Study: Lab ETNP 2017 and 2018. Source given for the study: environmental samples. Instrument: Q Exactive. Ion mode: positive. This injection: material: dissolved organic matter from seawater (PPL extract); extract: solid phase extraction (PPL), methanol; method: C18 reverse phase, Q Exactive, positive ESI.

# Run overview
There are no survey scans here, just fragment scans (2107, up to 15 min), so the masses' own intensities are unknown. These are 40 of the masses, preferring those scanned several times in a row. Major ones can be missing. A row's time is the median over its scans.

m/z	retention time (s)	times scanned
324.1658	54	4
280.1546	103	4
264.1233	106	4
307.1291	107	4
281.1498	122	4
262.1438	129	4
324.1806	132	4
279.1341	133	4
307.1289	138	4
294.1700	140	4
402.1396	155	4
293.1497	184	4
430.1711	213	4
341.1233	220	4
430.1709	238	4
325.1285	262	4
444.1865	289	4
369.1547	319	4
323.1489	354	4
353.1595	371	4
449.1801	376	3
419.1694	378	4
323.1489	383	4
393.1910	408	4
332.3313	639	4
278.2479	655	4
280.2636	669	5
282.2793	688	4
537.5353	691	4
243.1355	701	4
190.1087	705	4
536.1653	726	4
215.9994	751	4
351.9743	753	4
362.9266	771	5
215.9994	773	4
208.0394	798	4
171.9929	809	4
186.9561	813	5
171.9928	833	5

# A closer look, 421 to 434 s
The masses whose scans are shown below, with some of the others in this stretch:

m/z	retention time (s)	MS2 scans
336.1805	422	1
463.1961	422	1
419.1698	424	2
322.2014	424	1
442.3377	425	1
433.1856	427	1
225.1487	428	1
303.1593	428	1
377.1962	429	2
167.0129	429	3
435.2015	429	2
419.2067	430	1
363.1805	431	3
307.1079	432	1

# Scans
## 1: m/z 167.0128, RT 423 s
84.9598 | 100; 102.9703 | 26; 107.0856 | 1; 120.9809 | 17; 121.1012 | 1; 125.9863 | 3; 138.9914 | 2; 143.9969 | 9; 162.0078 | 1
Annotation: Likely inorganic or metal-containing ion.

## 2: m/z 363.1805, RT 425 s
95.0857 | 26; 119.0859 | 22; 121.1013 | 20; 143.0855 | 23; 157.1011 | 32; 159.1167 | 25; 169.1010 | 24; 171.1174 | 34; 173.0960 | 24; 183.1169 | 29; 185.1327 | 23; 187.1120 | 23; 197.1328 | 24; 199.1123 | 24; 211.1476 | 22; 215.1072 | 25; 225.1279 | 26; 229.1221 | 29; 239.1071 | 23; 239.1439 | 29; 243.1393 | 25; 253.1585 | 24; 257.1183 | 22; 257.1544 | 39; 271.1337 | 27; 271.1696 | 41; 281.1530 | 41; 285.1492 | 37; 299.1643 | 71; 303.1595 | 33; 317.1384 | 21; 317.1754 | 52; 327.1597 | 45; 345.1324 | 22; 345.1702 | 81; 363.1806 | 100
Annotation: Likely formula C20H26O6 ([M+H]+, ion C20H27O6+).
Peaks: 95.0857 C7H11+; 119.0859 C9H11+; 121.1013 C9H13+; 143.0855 C11H11+; 157.1011 C12H13+; 159.1167 C12H15+; 169.1010 C13H13+; 171.1174 C13H15+; 173.0960 C12H13O+; 183.1169 C14H15+; 185.1327 C14H17+; 187.1120 C13H15O+; 197.1328 C15H17+; 199.1123 C14H15O+; 211.1476 C16H19+; 215.1072 C14H15O2+; 225.1279 C16H17O+; 229.1221 C15H17O2+; 239.1439 C17H19O+; 253.1585 C18H21O+; 257.1183 C16H17O3+; 257.1544 C17H21O2+; 271.1337 C17H19O3+; 271.1696 C18H23O2+; 281.1530 C19H21O2+; 285.1492 C18H21O3+; 299.1643 C19H23O3+; 303.1595 C18H23O4+; 317.1384 C18H21O5+; 317.1754 C19H25O4+; 327.1597 C20H23O4+; 345.1702 C20H25O5+; 363.1806 C20H27O6+ (precursor)

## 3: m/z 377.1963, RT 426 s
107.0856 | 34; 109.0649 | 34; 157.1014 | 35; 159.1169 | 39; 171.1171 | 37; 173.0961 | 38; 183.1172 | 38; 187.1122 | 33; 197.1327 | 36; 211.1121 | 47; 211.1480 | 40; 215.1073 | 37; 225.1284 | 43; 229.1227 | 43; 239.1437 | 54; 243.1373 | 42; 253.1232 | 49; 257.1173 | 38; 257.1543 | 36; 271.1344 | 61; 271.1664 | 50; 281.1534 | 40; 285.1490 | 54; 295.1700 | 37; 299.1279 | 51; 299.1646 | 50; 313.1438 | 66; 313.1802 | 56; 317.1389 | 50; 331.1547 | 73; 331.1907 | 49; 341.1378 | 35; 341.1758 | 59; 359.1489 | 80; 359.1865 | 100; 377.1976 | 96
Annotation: Likely formula C21H28O6 ([M+H]+, ion C21H29O6+).
Peaks: 107.0856 C8H11+; 109.0649 C7H9O+; 157.1014 C12H13+; 159.1169 C12H15+; 171.1171 C13H15+; 173.0961 C12H13O+; 183.1172 C14H15+; 187.1122 C13H15O+; 197.1327 C15H17+; 211.1121 C15H15O+; 211.1480 C16H19+; 215.1073 C14H15O2+; 225.1284 C16H17O+; 229.1227 C15H17O2+; 239.1437 C17H19O+; 243.1373 C16H19O2+; 257.1173 C16H17O3+; 257.1543 C17H21O2+; 281.1534 C19H21O2+; 285.1490 C18H21O3+; 295.1700 C20H23O2+; 299.1279 C18H19O4+; 299.1646 C19H23O3+; 313.1438 C19H21O4+; 313.1802 C20H25O3+; 317.1389 C18H21O5+; 331.1547 C19H23O5+; 331.1907 C20H27O4+; 341.1758 C21H25O4+; 359.1865 C21H27O5+; 377.1976 C21H29O6+ (precursor)

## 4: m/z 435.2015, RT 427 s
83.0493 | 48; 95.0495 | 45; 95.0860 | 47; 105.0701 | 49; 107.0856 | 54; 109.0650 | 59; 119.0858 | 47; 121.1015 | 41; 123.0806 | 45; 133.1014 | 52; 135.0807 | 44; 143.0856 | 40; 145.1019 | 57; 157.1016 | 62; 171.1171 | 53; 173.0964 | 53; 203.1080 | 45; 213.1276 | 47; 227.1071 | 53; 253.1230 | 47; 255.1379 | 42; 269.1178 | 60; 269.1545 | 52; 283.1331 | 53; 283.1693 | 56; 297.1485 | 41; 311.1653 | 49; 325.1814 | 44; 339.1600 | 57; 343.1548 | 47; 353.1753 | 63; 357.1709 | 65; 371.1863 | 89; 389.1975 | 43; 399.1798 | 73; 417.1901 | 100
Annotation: Likely formula C23H30O8 ([M+H]+, ion C23H31O8+).
Peaks: 83.0493 C5H7O+; 95.0495 C6H7O+; 95.0860 C7H11+; 105.0701 C8H9+; 107.0856 C8H11+; 109.0650 C7H9O+; 119.0858 C9H11+; 121.1015 C9H13+; 123.0806 C8H11O+; 133.1014 C10H13+; 135.0807 C9H11O+; 143.0856 C11H11+; 145.1019 C11H13+; 157.1016 C12H13+; 171.1171 C13H15+; 173.0964 C12H13O+; 213.1276 C15H17O+; 227.1071 C15H15O2+; 253.1230 C17H17O2+; 255.1379 C17H19O2+; 269.1178 C17H17O3+; 269.1545 C18H21O2+; 283.1331 C18H19O3+; 283.1693 C19H23O2+; 297.1485 C19H21O3+; 311.1653 C20H23O3+; 339.1600 C21H23O4+; 343.1548 C20H23O5+; 353.1753 C22H25O4+; 357.1709 C21H25O5+; 371.1863 C22H27O5+; 399.1798 C23H27O6+; 417.1901 C23H29O7+

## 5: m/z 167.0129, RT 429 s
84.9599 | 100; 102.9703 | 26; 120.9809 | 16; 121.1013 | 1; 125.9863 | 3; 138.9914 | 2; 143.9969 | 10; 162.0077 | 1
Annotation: Likely inorganic or metal-containing ion.

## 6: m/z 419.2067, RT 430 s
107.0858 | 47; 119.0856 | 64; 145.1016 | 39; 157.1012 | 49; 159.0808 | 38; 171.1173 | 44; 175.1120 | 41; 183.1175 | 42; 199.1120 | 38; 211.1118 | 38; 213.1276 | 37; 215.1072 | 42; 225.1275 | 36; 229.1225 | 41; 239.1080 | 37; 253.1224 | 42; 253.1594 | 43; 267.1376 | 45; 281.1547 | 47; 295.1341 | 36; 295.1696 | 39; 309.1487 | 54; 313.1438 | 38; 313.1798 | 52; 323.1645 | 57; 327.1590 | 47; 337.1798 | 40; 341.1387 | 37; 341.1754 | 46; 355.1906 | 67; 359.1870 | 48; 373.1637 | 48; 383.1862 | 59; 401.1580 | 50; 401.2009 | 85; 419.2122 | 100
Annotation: Tentative composition C23H31O7+.
Peaks: 107.0858 C8H11+; 119.0856 C9H11+; 145.1016 C11H13+; 157.1012 C12H13+; 159.0808 C11H11O+; 171.1173 C13H15+; 175.1120 C12H15O+; 183.1175 C14H15+; 199.1120 C14H15O+; 211.1118 C15H15O+; 213.1276 C15H17O+; 215.1072 C14H15O2+; 225.1275 C16H17O+; 229.1225 C15H17O2+; 253.1224 C17H17O2+; 253.1594 C18H21O+; 267.1376 C18H19O2+; 281.1547 C19H21O2+; 295.1696 C20H23O2+; 309.1487 C20H21O3+; 313.1438 C19H21O4+; 313.1798 C20H25O3+; 323.1645 C21H23O3+; 327.1590 C20H23O4+; 337.1798 C22H25O3+; 341.1387 C20H21O5+; 341.1754 C21H25O4+; 355.1906 C22H27O4+; 383.1862 C23H27O5+

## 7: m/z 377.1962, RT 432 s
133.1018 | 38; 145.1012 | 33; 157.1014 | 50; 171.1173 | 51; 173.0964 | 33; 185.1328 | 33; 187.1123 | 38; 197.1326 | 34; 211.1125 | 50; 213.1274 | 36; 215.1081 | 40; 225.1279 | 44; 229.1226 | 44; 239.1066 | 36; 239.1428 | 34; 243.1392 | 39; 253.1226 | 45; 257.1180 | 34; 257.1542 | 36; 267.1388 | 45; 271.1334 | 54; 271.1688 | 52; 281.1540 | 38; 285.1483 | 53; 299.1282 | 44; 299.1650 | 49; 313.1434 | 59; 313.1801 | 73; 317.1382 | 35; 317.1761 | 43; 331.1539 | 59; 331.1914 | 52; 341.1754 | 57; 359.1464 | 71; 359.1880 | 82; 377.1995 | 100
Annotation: Likely formula C21H28O6 ([M+H]+, ion C21H29O6+).
Peaks: 133.1018 C10H13+; 145.1012 C11H13+; 157.1014 C12H13+; 171.1173 C13H15+; 173.0964 C12H13O+; 185.1328 C14H17+; 187.1123 C13H15O+; 197.1326 C15H17+; 211.1125 C15H15O+; 213.1274 C15H17O+; 225.1279 C16H17O+; 229.1226 C15H17O2+; 239.1428 C17H19O+; 243.1392 C16H19O2+; 257.1180 C16H17O3+; 257.1542 C17H21O2+; 267.1388 C18H19O2+; 271.1334 C17H19O3+; 271.1688 C18H23O2+; 281.1540 C19H21O2+; 285.1483 C18H21O3+; 299.1282 C18H19O4+; 299.1650 C19H23O3+; 313.1434 C19H21O4+; 313.1801 C20H25O3+; 317.1382 C18H21O5+; 331.1539 C19H23O5+; 331.1914 C20H27O4+; 341.1754 C21H25O4+; 377.1995 C21H29O6+ (precursor)

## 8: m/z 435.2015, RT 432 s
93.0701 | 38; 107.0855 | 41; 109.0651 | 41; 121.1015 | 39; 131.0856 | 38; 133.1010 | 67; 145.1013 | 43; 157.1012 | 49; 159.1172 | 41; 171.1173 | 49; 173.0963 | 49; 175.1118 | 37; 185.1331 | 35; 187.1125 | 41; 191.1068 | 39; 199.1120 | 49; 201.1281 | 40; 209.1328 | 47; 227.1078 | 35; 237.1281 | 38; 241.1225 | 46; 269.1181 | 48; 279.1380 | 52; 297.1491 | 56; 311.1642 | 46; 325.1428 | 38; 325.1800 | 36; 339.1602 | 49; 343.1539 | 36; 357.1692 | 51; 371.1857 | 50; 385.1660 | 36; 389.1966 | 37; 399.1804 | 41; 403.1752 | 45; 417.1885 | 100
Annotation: Likely formula C23H30O8 ([M+H]+, ion C23H31O8+).
Peaks: 93.0701 C7H9+; 107.0855 C8H11+; 109.0651 C7H9O+; 121.1015 C9H13+; 131.0856 C10H11+; 133.1010 C10H13+; 145.1013 C11H13+; 157.1012 C12H13+; 159.1172 C12H15+; 171.1173 C13H15+; 173.0963 C12H13O+; 175.1118 C12H15O+; 185.1331 C14H17+; 187.1125 C13H15O+; 191.1068 C12H15O2+; 199.1120 C14H15O+; 201.1281 C14H17O+; 209.1328 C16H17+; 227.1078 C15H15O2+; 237.1281 C17H17O+; 241.1225 C16H17O2+; 269.1181 C17H17O3+; 297.1491 C19H21O3+; 311.1642 C20H23O3+; 325.1428 C20H21O4+; 325.1800 C21H25O3+; 339.1602 C21H23O4+; 343.1539 C20H23O5+; 357.1692 C21H25O5+; 371.1857 C22H27O5+; 385.1660 C22H25O6+; 389.1966 C22H29O6+; 399.1804 C23H27O6+; 403.1752 C22H27O7+

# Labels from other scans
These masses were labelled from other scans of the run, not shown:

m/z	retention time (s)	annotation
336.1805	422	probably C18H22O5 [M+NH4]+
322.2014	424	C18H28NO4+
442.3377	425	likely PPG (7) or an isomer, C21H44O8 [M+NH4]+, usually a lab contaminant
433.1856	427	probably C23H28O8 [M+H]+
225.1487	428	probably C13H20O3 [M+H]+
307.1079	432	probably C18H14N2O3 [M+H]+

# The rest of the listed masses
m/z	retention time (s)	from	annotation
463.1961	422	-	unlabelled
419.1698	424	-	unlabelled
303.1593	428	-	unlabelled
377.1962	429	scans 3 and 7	probably C21H28O6 [M+H]+
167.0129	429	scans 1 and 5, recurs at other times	probably an inorganic or metal-containing ion (perhaps background, or a peak's tail)
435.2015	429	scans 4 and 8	probably C23H30O8 [M+H]+
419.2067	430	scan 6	tentatively C23H31O7+
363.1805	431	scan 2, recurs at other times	probably C20H26O6 [M+H]+ (perhaps background, or a peak's tail)